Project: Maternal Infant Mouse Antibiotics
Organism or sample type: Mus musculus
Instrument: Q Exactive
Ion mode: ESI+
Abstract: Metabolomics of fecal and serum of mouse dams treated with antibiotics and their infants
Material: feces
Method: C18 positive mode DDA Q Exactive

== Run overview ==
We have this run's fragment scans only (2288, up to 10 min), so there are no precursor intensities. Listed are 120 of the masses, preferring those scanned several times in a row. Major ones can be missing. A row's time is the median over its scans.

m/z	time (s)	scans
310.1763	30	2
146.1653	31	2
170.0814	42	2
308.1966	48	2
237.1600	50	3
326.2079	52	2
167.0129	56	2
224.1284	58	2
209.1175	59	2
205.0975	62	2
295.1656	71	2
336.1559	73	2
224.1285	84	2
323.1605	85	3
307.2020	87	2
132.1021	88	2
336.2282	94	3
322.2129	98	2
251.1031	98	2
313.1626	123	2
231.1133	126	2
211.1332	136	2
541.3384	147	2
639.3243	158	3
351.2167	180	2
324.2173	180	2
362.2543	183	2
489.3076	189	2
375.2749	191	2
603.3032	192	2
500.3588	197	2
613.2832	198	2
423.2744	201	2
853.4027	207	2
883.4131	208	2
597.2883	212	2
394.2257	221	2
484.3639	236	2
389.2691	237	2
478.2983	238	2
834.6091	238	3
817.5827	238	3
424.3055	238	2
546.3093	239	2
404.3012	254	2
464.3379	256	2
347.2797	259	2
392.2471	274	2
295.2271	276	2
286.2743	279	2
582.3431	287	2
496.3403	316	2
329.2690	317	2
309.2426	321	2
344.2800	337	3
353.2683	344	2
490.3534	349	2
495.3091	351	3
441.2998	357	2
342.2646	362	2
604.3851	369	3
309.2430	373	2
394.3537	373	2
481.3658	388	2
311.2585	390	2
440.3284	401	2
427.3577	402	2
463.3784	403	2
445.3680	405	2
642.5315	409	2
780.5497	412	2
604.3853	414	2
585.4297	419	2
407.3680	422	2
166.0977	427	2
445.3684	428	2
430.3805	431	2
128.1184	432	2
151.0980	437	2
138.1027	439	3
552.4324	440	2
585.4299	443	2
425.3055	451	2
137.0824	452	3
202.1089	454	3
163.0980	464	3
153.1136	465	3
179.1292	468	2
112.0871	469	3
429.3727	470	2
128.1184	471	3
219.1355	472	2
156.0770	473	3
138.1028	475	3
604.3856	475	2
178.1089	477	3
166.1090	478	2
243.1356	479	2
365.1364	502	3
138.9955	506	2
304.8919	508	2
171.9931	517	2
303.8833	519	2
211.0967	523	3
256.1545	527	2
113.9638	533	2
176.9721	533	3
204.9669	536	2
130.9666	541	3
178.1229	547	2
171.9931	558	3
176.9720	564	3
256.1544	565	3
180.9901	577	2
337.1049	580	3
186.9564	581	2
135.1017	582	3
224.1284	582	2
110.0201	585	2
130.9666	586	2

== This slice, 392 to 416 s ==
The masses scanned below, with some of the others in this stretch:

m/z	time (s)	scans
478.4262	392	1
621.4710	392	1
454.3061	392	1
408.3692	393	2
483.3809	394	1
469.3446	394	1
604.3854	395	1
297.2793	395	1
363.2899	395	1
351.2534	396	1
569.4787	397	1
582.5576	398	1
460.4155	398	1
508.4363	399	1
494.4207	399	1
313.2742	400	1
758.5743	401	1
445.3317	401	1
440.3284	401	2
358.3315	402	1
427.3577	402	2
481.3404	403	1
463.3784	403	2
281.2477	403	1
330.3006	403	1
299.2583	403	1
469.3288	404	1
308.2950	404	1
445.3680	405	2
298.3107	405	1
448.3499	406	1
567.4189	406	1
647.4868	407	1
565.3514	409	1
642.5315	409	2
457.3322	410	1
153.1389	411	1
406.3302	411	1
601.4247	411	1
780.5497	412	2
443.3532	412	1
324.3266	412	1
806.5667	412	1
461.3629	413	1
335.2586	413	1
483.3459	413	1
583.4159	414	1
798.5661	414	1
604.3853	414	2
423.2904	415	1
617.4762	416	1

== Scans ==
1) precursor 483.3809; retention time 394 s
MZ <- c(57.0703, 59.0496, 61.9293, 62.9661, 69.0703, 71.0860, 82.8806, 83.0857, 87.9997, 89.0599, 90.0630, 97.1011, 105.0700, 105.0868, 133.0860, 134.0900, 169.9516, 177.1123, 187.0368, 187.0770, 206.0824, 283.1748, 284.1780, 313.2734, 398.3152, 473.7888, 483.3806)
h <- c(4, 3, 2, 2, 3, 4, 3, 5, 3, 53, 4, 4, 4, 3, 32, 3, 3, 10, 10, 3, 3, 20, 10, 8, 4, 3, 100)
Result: Ion C30H52NaO3+, likely [M+Na]+ of C30H52O3; structure open. Another ion of the same compound would help confirm this. Estimated probability 0.90.
Annotated peaks: m/z 57.0703 C4H9+; m/z 59.0496 C3H7O+; m/z 69.0703 C5H9+; m/z 71.0860 C5H11+; m/z 83.0857 C6H11+; m/z 97.1011 C7H13+; m/z 105.0700 C8H9+; m/z 187.0368 C9H8NaO3+; m/z 313.2734 C19H37O3+; m/z 483.3806 C30H52NaO3+ (precursor)

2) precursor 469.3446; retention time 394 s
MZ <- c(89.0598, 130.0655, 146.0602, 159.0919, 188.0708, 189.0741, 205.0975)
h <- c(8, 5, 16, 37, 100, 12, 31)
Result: The ion is C29H45N2O3+. Estimated probability 1.00. Class: Carboxylic acids and derivatives.
Annotated peaks: m/z 130.0655 C9H8N+; m/z 146.0602 C9H8NO+; m/z 159.0919 C10H11N2+; m/z 188.0708 C11H10NO2+; m/z 205.0975 C11H13N2O2+

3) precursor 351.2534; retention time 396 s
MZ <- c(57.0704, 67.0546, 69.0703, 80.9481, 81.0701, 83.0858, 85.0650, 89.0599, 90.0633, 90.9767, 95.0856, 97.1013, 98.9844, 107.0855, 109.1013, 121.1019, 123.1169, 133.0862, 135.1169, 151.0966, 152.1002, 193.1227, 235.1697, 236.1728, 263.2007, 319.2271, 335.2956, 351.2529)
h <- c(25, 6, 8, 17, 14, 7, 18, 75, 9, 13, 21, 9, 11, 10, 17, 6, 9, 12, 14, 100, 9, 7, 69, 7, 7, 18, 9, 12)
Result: Ion C21H35O4+, likely [M+H]+ of C21H34O4; structure open. Estimated probability 0.94.
Annotated peaks: m/z 57.0704 C4H9+; m/z 67.0546 C5H7+; m/z 69.0703 C5H9+; m/z 81.0701 C6H9+; m/z 83.0858 C6H11+; m/z 85.0650 C5H9O+; m/z 95.0856 C7H11+; m/z 97.1013 C7H13+; m/z 107.0855 C8H11+; m/z 109.1013 C8H13+; m/z 123.1169 C9H15+; m/z 151.0966 C6H15O4+; m/z 193.1227 C12H17O2+; m/z 235.1697 C15H23O2+; m/z 263.2007 C17H27O2+; m/z 319.2271 C20H31O3+; m/z 351.2529 C21H35O4+ (precursor)

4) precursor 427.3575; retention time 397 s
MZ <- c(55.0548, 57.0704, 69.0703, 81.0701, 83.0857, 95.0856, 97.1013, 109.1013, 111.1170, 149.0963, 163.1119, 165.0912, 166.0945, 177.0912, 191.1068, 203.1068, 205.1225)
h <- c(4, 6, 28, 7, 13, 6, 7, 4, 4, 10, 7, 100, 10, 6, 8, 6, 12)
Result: The ion is C29H47O2+. Estimated probability 0.99. Class: Prenol lipids.
Annotated peaks: m/z 55.0548 C4H7+; m/z 57.0704 C4H9+; m/z 69.0703 C5H9+; m/z 81.0701 C6H9+; m/z 83.0857 C6H11+; m/z 95.0856 C7H11+; m/z 97.1013 C7H13+; m/z 109.1013 C8H13+; m/z 111.1170 C8H15+; m/z 149.0963 C10H13O+; m/z 163.1119 C11H15O+; m/z 165.0912 C10H13O2+; m/z 177.0912 C11H13O2+; m/z 191.1068 C12H15O2+; m/z 203.1068 C13H15O2+; m/z 205.1225 C13H17O2+

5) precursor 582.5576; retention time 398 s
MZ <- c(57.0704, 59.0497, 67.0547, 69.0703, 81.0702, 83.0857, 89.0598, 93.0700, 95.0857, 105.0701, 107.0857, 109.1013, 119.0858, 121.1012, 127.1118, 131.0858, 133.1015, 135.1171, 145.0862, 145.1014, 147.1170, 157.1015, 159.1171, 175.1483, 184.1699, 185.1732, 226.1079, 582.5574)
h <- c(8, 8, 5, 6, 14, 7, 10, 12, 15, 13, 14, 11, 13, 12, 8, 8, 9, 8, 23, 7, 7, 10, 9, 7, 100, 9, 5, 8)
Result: Fragments with one fitting formula: 159.1171 C12H15+, 157.1015 C12H13+, 147.1170 C11H15+, 145.1014 C11H13+, 145.0862 C7H13O3+, 131.0858 C10H11+, 127.1118 C8H15O+, 119.0858 C9H11+, 109.1013 C8H13+, 107.0857 C8H11+, 105.0701 C8H9+, 95.0857 C7H11+, 93.0700 C7H9+, 89.0598 C4H9O2+, 83.0857 C6H11+, 81.0702 C6H9+, 69.0703 C5H9+, 67.0547 C5H7+, 59.0497 C3H7O+, 57.0704 C4H9+. Tentative formulas, best first: C35H72N3O3+ 0.19. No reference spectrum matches.

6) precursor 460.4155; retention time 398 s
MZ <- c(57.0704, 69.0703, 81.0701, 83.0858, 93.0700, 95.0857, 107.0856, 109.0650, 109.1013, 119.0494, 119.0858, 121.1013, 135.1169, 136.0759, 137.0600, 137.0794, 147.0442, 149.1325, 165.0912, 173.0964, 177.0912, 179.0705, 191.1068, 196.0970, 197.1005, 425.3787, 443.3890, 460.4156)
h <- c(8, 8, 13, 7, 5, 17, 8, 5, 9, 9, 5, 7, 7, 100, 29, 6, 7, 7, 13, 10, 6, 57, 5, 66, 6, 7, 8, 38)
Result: Ion formula probably C30H54NO2+. The call may need more than this one scan. Estimated probability 0.68.
Candidates for C30H53NO2 [M+H]+, with the chance of each: CCCCCCCCCCCCCCCCCCCCCC1NCCc2cc(O)c(O)cc21 (in silico): 12%; other: 88%
Annotated peaks: m/z 57.0704 C4H9+; m/z 69.0703 C5H9+; m/z 81.0701 C6H9+; m/z 83.0858 C6H11+; m/z 93.0700 C7H9+; m/z 95.0857 C7H11+; m/z 107.0856 C8H11+; m/z 109.0650 C7H9O+; m/z 109.1013 C8H13+; m/z 119.0494 C8H7O+; m/z 119.0858 C9H11+; m/z 136.0759 C8H10NO+; m/z 137.0600 C8H9O2+; m/z 147.0442 C9H7O2+; m/z 149.1325 C11H17+; m/z 165.0912 C10H13O2+; m/z 173.0964 C12H13O+; m/z 177.0912 C11H13O2+; m/z 191.1068 C12H15O2+; m/z 425.3787 C30H49O+; m/z 443.3890 C30H51O2+; m/z 460.4156 C30H54NO2+ (precursor)

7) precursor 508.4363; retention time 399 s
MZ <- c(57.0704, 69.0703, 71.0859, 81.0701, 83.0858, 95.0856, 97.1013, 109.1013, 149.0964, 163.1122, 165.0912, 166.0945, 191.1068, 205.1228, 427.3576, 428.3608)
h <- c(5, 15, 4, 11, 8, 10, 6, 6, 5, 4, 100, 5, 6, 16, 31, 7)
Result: The ion is C31H58NO4+. Estimated probability 1.00. Class: Prenol lipids.
Annotated peaks: m/z 57.0704 C4H9+; m/z 69.0703 C5H9+; m/z 71.0859 C5H11+; m/z 81.0701 C6H9+; m/z 83.0858 C6H11+; m/z 95.0856 C7H11+; m/z 97.1013 C7H13+; m/z 109.1013 C8H13+; m/z 149.0964 C10H13O+; m/z 163.1122 C11H15O+; m/z 165.0912 C10H13O2+; m/z 191.1068 C12H15O2+; m/z 205.1228 C13H17O2+; m/z 427.3576 C29H47O2+

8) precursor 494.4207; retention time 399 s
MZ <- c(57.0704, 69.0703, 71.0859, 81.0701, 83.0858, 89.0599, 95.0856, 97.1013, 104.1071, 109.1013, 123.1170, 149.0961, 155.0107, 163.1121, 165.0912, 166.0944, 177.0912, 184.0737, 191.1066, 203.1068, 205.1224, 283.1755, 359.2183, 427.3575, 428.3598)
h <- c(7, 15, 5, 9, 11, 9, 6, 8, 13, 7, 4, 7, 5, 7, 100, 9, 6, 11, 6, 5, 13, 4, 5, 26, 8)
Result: Ion C30H56NO4+, likely [M+NH4]+ of C30H52O4; structure open. Estimated probability 0.93. Class: Prenol lipids.
Annotated peaks: m/z 57.0704 C4H9+; m/z 69.0703 C5H9+; m/z 71.0859 C5H11+; m/z 81.0701 C6H9+; m/z 83.0858 C6H11+; m/z 95.0856 C7H11+; m/z 97.1013 C7H13+; m/z 109.1013 C8H13+; m/z 123.1170 C9H15+; m/z 149.0961 C10H13O+; m/z 163.1121 C11H15O+; m/z 165.0912 C10H13O2+; m/z 177.0912 C11H13O2+; m/z 191.1066 C12H15O2+; m/z 203.1068 C13H15O2+; m/z 205.1224 C13H17O2+; m/z 427.3575 C29H47O2+

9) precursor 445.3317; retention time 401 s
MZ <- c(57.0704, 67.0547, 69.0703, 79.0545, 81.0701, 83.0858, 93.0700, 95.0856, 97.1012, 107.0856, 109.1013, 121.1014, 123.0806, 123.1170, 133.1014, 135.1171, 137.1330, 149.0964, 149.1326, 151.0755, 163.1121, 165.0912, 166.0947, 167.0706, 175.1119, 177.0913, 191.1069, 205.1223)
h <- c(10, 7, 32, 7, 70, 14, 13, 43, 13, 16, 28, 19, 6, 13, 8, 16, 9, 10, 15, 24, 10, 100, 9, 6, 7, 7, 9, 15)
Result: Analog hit: Ergosterol peroxide | CC(C)C(C)C=CC(C)C1CCC2C1(C)CCC1C23C=CC2(CC(O)CCC12C)OO3 | [M+H]+ | delta +15.9949 | +O. Ion C28H45O4+, neutral C28H44O4. The link is tentative.
Annotated peaks: m/z 57.0704 C4H9+; m/z 67.0547 C5H7+; m/z 69.0703 C5H9+; m/z 79.0545 C6H7+; m/z 81.0701 C6H9+; m/z 83.0858 C6H11+; m/z 93.0700 C7H9+; m/z 95.0856 C7H11+; m/z 97.1012 C7H13+; m/z 107.0856 C8H11+; m/z 109.1013 C8H13+; m/z 123.0806 C8H11O+; m/z 123.1170 C9H15+; m/z 137.1330 C10H17+; m/z 149.0964 C10H13O+; m/z 149.1326 C11H17+; m/z 151.0755 C9H11O2+; m/z 163.1121 C11H15O+; m/z 165.0912 C10H13O2+; m/z 175.1119 C12H15O+; m/z 177.0913 C11H13O2+; m/z 191.1069 C12H15O2+; m/z 205.1223 C13H17O2+

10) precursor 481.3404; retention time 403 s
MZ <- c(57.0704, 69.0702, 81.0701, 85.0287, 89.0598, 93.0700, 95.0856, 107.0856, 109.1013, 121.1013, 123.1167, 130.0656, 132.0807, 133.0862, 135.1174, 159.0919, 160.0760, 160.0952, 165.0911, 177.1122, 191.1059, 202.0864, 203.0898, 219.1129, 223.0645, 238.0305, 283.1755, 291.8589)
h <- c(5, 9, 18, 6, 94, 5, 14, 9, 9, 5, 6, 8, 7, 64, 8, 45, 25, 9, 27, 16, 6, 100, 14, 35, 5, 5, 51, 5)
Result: Fragments with one fitting formula: 159.0919 C10H11N2+, 132.0807 C9H10N+, 130.0656 C9H8N+, 123.1167 C9H15+, 109.1013 C8H13+, 107.0856 C8H11+, 95.0856 C7H11+, 93.0700 C7H9+, 89.0598 C4H9O2+, 85.0287 C4H5O2+, 81.0701 C6H9+, 69.0702 C5H9+, 57.0704 C4H9+. Tentative formulas, best first: C25H45N4O5+ 0.11. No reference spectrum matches.

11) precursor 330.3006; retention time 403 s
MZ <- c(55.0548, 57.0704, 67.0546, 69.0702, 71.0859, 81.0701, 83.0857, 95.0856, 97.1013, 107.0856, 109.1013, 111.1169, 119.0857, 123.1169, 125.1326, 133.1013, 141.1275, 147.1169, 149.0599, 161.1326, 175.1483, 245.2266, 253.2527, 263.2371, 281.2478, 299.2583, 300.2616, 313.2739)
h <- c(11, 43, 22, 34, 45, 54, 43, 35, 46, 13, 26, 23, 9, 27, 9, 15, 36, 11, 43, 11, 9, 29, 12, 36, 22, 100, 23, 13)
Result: The ion is C19H40NO3+. Estimated probability 1.00.
Annotated peaks: m/z 55.0548 C4H7+; m/z 57.0704 C4H9+; m/z 67.0546 C5H7+; m/z 69.0702 C5H9+; m/z 71.0859 C5H11+; m/z 81.0701 C6H9+; m/z 83.0857 C6H11+; m/z 95.0856 C7H11+; m/z 97.1013 C7H13+; m/z 107.0856 C8H11+; m/z 109.1013 C8H13+; m/z 111.1169 C8H15+; m/z 119.0857 C9H11+; m/z 123.1169 C9H15+; m/z 125.1326 C9H17+; m/z 141.1275 C9H17O+; m/z 147.1169 C11H15+; m/z 161.1326 C12H17+; m/z 175.1483 C13H19+; m/z 245.2266 C18H29+; m/z 253.2527 C17H33O+; m/z 263.2371 C18H31O+; m/z 281.2478 C18H33O2+; m/z 299.2583 C18H35O3+; m/z 313.2739 C19H37O3+

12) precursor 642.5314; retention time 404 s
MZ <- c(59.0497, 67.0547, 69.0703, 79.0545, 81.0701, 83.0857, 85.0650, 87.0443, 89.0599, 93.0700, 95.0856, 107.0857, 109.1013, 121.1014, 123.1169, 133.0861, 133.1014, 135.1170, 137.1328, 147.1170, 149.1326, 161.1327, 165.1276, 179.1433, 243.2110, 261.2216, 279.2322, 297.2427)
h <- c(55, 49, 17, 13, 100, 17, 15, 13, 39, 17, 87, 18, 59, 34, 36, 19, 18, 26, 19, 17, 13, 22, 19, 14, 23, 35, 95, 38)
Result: Ion formula probably C37H72NO7+. Estimated probability 0.52.
Annotated peaks: m/z 59.0497 C3H7O+; m/z 67.0547 C5H7+; m/z 69.0703 C5H9+; m/z 79.0545 C6H7+; m/z 81.0701 C6H9+; m/z 83.0857 C6H11+; m/z 85.0650 C5H9O+; m/z 87.0443 C4H7O2+; m/z 93.0700 C7H9+; m/z 95.0856 C7H11+; m/z 107.0857 C8H11+; m/z 109.1013 C8H13+; m/z 123.1169 C9H15+; m/z 137.1328 C10H17+; m/z 147.1170 C11H15+; m/z 149.1326 C11H17+; m/z 161.1327 C12H17+; m/z 165.1276 C11H17O+; m/z 179.1433 C12H19O+; m/z 243.2110 C18H27+; m/z 261.2216 C18H29O+; m/z 279.2322 C18H31O2+; m/z 297.2427 C18H33O3+

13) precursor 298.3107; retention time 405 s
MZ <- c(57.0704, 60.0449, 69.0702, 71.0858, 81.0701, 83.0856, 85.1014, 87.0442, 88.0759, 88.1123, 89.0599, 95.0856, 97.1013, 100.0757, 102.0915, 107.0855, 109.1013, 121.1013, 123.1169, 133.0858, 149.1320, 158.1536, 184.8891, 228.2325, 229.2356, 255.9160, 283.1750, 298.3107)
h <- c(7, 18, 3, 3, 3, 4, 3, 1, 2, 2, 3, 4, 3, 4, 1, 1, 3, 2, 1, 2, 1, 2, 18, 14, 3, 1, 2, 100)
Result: Ion C19H40NO+, likely [M+H]+ of C19H39NO; structure open. Estimated probability 0.97.
Annotated peaks: m/z 57.0704 C4H9+; m/z 60.0449 C2H6NO+; m/z 69.0702 C5H9+; m/z 71.0858 C5H11+; m/z 81.0701 C6H9+; m/z 83.0856 C6H11+; m/z 85.1014 C6H13+; m/z 88.0759 C4H10NO+; m/z 88.1123 C5H14N+; m/z 95.0856 C7H11+; m/z 97.1013 C7H13+; m/z 100.0757 C5H10NO+; m/z 102.0915 C5H12NO+; m/z 107.0855 C8H11+; m/z 109.1013 C8H13+; m/z 123.1169 C9H15+; m/z 149.1320 C11H17+; m/z 158.1536 C9H20NO+; m/z 228.2325 C14H30NO+; m/z 298.3107 C19H40NO+ (precursor)

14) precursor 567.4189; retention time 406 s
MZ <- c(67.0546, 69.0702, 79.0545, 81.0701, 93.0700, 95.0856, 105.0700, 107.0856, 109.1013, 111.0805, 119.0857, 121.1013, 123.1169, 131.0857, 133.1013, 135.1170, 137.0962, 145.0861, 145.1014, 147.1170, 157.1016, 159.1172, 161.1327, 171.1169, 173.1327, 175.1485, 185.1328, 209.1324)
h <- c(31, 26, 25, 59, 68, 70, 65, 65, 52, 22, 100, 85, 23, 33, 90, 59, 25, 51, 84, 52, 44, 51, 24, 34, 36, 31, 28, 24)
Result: The ion is C40H55O2+. Estimated probability 1.00. Class: Prenol lipids.
Annotated peaks: m/z 67.0546 C5H7+; m/z 69.0702 C5H9+; m/z 79.0545 C6H7+; m/z 81.0701 C6H9+; m/z 93.0700 C7H9+; m/z 95.0856 C7H11+; m/z 105.0700 C8H9+; m/z 107.0856 C8H11+; m/z 109.1013 C8H13+; m/z 111.0805 C7H11O+; m/z 119.0857 C9H11+; m/z 123.1169 C9H15+; m/z 131.0857 C10H11+; m/z 137.0962 C9H13O+; m/z 145.1014 C11H13+; m/z 147.1170 C11H15+; m/z 157.1016 C12H13+; m/z 159.1172 C12H15+; m/z 161.1327 C12H17+; m/z 171.1169 C13H15+; m/z 173.1327 C13H17+; m/z 175.1485 C13H19+; m/z 185.1328 C14H17+; m/z 209.1324 C16H17+

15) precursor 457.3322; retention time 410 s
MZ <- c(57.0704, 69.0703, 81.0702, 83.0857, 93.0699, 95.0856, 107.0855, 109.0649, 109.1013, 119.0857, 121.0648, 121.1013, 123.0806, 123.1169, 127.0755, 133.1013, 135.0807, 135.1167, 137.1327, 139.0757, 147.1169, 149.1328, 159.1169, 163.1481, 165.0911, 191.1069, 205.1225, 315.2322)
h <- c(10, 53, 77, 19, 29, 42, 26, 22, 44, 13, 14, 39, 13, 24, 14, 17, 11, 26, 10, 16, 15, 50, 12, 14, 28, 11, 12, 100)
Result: The ion is C29H45O4+. Estimated probability 0.99.
Annotated peaks: m/z 57.0704 C4H9+; m/z 69.0703 C5H9+; m/z 81.0702 C6H9+; m/z 83.0857 C6H11+; m/z 93.0699 C7H9+; m/z 95.0856 C7H11+; m/z 107.0855 C8H11+; m/z 109.0649 C7H9O+; m/z 109.1013 C8H13+; m/z 119.0857 C9H11+; m/z 121.0648 C8H9O+; m/z 123.0806 C8H11O+; m/z 123.1169 C9H15+; m/z 127.0755 C7H11O2+; m/z 135.0807 C9H11O+; m/z 137.1327 C10H17+; m/z 139.0757 C8H11O2+; m/z 147.1169 C11H15+; m/z 149.1328 C11H17+; m/z 159.1169 C12H15+; m/z 163.1481 C12H19+; m/z 165.0911 C10H13O2+; m/z 191.1069 C12H15O2+; m/z 205.1225 C13H17O2+; m/z 315.2322 C21H31O2+

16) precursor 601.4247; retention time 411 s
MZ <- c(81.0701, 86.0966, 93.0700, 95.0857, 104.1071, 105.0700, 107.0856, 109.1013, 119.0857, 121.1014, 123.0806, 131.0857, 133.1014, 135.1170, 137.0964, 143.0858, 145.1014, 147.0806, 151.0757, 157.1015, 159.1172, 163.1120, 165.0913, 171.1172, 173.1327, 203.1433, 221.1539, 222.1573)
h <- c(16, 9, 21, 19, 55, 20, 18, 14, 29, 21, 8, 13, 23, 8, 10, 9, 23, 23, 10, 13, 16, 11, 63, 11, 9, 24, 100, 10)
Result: The ion is C40H57O4+. Estimated probability 1.00. Class: Prenol lipids.
Annotated peaks: m/z 81.0701 C6H9+; m/z 93.0700 C7H9+; m/z 95.0857 C7H11+; m/z 105.0700 C8H9+; m/z 107.0856 C8H11+; m/z 109.1013 C8H13+; m/z 119.0857 C9H11+; m/z 123.0806 C8H11O+; m/z 131.0857 C10H11+; m/z 137.0964 C9H13O+; m/z 143.0858 C11H11+; m/z 145.1014 C11H13+; m/z 147.0806 C10H11O+; m/z 151.0757 C9H11O2+; m/z 157.1015 C12H13+; m/z 159.1172 C12H15+; m/z 163.1120 C11H15O+; m/z 165.0913 C10H13O2+; m/z 171.1172 C13H15+; m/z 173.1327 C13H17+; m/z 203.1433 C14H19O+; m/z 221.1539 C14H21O2+

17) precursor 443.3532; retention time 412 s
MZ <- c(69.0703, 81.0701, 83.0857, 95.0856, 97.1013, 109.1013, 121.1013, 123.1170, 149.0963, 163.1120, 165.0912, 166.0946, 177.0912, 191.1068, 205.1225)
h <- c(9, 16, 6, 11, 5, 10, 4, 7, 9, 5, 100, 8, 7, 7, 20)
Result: The ion is C29H47O3+. Estimated probability 1.00. Class: Prenol lipids.
Candidates, with the chance of each: 13'-carboxy-alpha-tocopherol, Cc1c(C)c2c(c(C)c1O)CCC(C)(CCCC(C)CCCC(C)CCCC(C)C(=O)O)O2 as [M+H-H2O]+: 14%; CC(C)=CCCC(C)=CCCC(C)=CCCC(C)(O)CCc1c(C)c(O)c(C)c(C)c1O as [M+H]+: 13%; other: 73%
Annotated peaks: m/z 69.0703 C5H9+; m/z 81.0701 C6H9+; m/z 83.0857 C6H11+; m/z 95.0856 C7H11+; m/z 97.1013 C7H13+; m/z 109.1013 C8H13+; m/z 123.1170 C9H15+; m/z 149.0963 C10H13O+; m/z 163.1120 C11H15O+; m/z 165.0912 C10H13O2+; m/z 177.0912 C11H13O2+; m/z 191.1068 C12H15O2+; m/z 205.1225 C13H17O2+

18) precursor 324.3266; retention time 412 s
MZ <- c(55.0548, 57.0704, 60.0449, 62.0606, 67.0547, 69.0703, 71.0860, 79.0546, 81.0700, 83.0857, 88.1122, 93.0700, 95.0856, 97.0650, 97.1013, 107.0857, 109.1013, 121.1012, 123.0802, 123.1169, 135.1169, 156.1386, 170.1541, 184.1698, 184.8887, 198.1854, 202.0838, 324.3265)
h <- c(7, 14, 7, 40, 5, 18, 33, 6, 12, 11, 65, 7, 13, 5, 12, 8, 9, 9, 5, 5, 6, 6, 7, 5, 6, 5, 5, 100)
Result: The ion is C21H42NO+. Estimated probability 1.00. Class: Fatty Acyls.
Annotated peaks: m/z 55.0548 C4H7+; m/z 57.0704 C4H9+; m/z 60.0449 C2H6NO+; m/z 62.0606 C2H8NO+; m/z 67.0547 C5H7+; m/z 69.0703 C5H9+; m/z 71.0860 C5H11+; m/z 79.0546 C6H7+; m/z 81.0700 C6H9+; m/z 83.0857 C6H11+; m/z 88.1122 C5H14N+; m/z 93.0700 C7H9+; m/z 95.0856 C7H11+; m/z 97.0650 C6H9O+; m/z 97.1013 C7H13+; m/z 107.0857 C8H11+; m/z 109.1013 C8H13+; m/z 123.0802 C8H11O+; m/z 123.1169 C9H15+; m/z 156.1386 C9H18NO+; m/z 170.1541 C10H20NO+; m/z 184.1698 C11H22NO+; m/z 198.1854 C12H24NO+; m/z 324.3265 C21H42NO+ (precursor)

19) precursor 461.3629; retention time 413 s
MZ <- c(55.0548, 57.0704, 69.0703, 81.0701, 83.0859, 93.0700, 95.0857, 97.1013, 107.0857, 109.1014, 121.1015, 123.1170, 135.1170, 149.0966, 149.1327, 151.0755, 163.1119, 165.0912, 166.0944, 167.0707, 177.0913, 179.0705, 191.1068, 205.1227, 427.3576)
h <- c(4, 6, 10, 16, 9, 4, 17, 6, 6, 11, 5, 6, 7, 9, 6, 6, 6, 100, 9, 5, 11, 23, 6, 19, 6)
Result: The ion is C29H49O4+. Estimated probability 0.98. Class: Prenol lipids.
Annotated peaks: m/z 55.0548 C4H7+; m/z 57.0704 C4H9+; m/z 69.0703 C5H9+; m/z 81.0701 C6H9+; m/z 83.0859 C6H11+; m/z 93.0700 C7H9+; m/z 95.0857 C7H11+; m/z 97.1013 C7H13+; m/z 107.0857 C8H11+; m/z 109.1014 C8H13+; m/z 123.1170 C9H15+; m/z 149.0966 C10H13O+; m/z 149.1327 C11H17+; m/z 151.0755 C9H11O2+; m/z 163.1119 C11H15O+; m/z 165.0912 C10H13O2+; m/z 167.0707 C9H11O3+; m/z 177.0913 C11H13O2+; m/z 179.0705 C10H11O3+; m/z 191.1068 C12H15O2+; m/z 205.1227 C13H17O2+

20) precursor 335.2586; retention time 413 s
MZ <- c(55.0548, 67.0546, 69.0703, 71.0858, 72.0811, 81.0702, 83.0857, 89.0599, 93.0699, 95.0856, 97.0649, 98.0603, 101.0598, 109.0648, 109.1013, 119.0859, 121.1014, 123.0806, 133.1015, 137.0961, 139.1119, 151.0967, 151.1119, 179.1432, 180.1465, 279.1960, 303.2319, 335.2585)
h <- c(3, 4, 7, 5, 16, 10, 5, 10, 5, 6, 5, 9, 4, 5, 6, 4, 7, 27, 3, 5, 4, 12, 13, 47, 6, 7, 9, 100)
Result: The ion is C21H35O3+. Estimated probability 0.99.
Candidates, with the chance of each: methyl 9-(3,4-dimethyl-5-pentylfuran-2-yl)non-8-enoate, CCCCCc1oc(C=CCCCCCCC(=O)OC)c(C)c1C as [M+H]+: 15%; CCCCCc1oc(C(O)CCCCCCCC(=O)OC)c(C)c1C as [M+H-H2O]+: 4%; other: 81%
Annotated peaks: m/z 55.0548 C4H7+; m/z 67.0546 C5H7+; m/z 69.0703 C5H9+; m/z 71.0858 C5H11+; m/z 81.0702 C6H9+; m/z 83.0857 C6H11+; m/z 93.0699 C7H9+; m/z 95.0856 C7H11+; m/z 97.0649 C6H9O+; m/z 101.0598 C5H9O2+; m/z 109.0648 C7H9O+; m/z 109.1013 C8H13+; m/z 119.0859 C9H11+; m/z 123.0806 C8H11O+; m/z 137.0961 C9H13O+; m/z 139.1119 C9H15O+; m/z 151.1119 C10H15O+; m/z 179.1432 C12H19O+; m/z 279.1960 C17H27O3+; m/z 303.2319 C20H31O2+; m/z 335.2585 C21H35O3+ (precursor)

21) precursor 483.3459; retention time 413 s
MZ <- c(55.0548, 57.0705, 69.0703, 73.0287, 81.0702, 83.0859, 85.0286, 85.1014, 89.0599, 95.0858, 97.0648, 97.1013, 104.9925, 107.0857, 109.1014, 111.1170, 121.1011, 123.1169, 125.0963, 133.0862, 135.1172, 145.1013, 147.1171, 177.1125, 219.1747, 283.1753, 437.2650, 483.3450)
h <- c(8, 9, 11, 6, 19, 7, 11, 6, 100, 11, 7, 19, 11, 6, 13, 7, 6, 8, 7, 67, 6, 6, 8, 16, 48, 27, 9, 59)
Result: Ion formula probably C29H48NaO4+. Estimated probability 0.86. Class: Prenol lipids. Another ion of the same compound would help confirm this.
Annotated peaks: m/z 55.0548 C4H7+; m/z 57.0705 C4H9+; m/z 69.0703 C5H9+; m/z 73.0287 C3H5O2+; m/z 81.0702 C6H9+; m/z 83.0859 C6H11+; m/z 85.0286 C4H5O2+; m/z 85.1014 C6H13+; m/z 95.0858 C7H11+; m/z 97.0648 C6H9O+; m/z 97.1013 C7H13+; m/z 107.0857 C8H11+; m/z 109.1014 C8H13+; m/z 111.1170 C8H15+; m/z 123.1169 C9H15+; m/z 125.0963 C8H13O+; m/z 145.1013 C11H13+; m/z 147.1171 C11H15+; m/z 219.1747 C15H23O+; m/z 483.3450 C29H48NaO4+ (precursor)

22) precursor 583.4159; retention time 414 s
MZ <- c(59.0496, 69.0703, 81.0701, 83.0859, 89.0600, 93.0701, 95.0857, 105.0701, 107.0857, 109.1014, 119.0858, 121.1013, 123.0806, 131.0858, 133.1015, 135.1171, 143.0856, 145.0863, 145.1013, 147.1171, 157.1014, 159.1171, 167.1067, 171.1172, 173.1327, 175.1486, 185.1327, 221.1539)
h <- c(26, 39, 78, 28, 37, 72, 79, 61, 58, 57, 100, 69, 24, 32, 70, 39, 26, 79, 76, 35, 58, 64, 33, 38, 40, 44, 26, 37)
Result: The ion is C40H55O3+. Estimated probability 0.95. Class: Prenol lipids.
Annotated peaks: m/z 59.0496 C3H7O+; m/z 69.0703 C5H9+; m/z 81.0701 C6H9+; m/z 83.0859 C6H11+; m/z 93.0701 C7H9+; m/z 95.0857 C7H11+; m/z 105.0701 C8H9+; m/z 107.0857 C8H11+; m/z 109.1014 C8H13+; m/z 119.0858 C9H11+; m/z 123.0806 C8H11O+; m/z 131.0858 C10H11+; m/z 143.0856 C11H11+; m/z 145.0863 C7H13O3+; m/z 145.1013 C11H13+; m/z 147.1171 C11H15+; m/z 157.1014 C12H13+; m/z 159.1171 C12H15+; m/z 167.1067 C10H15O2+; m/z 171.1172 C13H15+; m/z 173.1327 C13H17+; m/z 175.1486 C13H19+; m/z 185.1327 C14H17+; m/z 221.1539 C14H21O2+

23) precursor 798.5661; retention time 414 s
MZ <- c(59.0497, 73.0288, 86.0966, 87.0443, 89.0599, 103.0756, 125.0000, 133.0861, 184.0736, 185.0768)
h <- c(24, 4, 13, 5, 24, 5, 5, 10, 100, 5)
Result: Lipid PC 36:4;O (C44H80NO9P, [M+H]+); chains and positions are not fixed. Estimated probability 0.92.
Annotated peaks: m/z 59.0497 C3H7O+; m/z 73.0288 C3H5O2+; m/z 86.0966 C5H12N+; m/z 87.0443 C4H7O2+; m/z 103.0756 C5H11O2+; m/z 125.0000 C2H6O4P+; m/z 184.0736 C5H15NO4P+

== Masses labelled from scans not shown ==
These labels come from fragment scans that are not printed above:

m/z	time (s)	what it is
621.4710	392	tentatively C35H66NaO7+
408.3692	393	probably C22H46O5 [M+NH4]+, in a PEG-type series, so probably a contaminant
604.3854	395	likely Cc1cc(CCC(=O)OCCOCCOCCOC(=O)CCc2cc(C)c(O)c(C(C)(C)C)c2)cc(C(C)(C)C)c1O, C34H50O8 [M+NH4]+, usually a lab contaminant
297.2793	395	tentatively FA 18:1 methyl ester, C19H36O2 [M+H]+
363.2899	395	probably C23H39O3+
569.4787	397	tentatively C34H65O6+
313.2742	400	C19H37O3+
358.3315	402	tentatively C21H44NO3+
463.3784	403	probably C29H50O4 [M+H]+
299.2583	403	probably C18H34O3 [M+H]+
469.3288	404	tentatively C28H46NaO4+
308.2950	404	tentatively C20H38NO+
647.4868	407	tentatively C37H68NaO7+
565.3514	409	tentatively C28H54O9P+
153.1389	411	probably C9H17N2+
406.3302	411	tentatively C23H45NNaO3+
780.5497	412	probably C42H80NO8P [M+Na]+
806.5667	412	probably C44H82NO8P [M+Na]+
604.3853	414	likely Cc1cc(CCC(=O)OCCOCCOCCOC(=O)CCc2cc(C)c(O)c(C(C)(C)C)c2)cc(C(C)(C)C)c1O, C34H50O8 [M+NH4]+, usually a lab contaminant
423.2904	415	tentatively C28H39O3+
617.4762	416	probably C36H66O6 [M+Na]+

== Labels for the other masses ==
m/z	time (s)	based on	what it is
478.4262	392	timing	probably [M+NH4]+ of the molecule that gives 483.3809 (C30H52O3)
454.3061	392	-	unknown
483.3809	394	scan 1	probably C30H52O3 [M+Na]+
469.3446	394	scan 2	C29H45N2O3+
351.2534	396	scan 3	probably C21H34O4 [M+H]+
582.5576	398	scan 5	unknown
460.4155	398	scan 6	tentatively C30H54NO2+
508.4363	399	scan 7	C31H58NO4+
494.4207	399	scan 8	probably C30H52O4 [M+NH4]+
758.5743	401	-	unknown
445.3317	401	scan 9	probably C28H44O4 [M+H]+
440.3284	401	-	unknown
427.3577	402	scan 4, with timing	probably [M+H-2H2O]+ of the molecule that gives 463.3784 (C29H50O4)
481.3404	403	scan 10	unknown
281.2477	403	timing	probably [M+H-H2O]+ of the molecule that gives 299.2583 (C18H34O3)
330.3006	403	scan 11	C19H40NO3+
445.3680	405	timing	probably [M+H-H2O]+ of the molecule that gives 463.3784 (C29H50O4)
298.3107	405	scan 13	probably C19H39NO [M+H]+
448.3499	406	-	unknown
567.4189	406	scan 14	C40H55O2+
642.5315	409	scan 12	tentatively C37H72NO7+
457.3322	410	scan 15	C29H45O4+
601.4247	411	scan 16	C40H57O4+
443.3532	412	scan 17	C29H47O3+
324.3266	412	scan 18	C21H42NO+
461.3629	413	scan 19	C29H49O4+
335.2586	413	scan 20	C21H35O3+
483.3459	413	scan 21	tentatively C29H48NaO4+
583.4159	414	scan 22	C40H55O3+
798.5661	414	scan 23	PC 36:4;O, C44H80NO9P [M+H]+

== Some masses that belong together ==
- At 394 s, 2 masses probably come from one molecule, C30H52O3: 483.3809 [M+Na]+ and 478.4262 [M+NH4]+.
- At 403 s, 3 masses probably come from one molecule, C29H50O4: 463.3784 [M+H]+, 445.3680 [M+H-H2O]+ and 427.3577 [M+H-2H2O]+.
- At 403 s, 2 masses probably come from one molecule, C18H34O3: 299.2583 [M+H]+ and 281.2477 [M+H-H2O]+.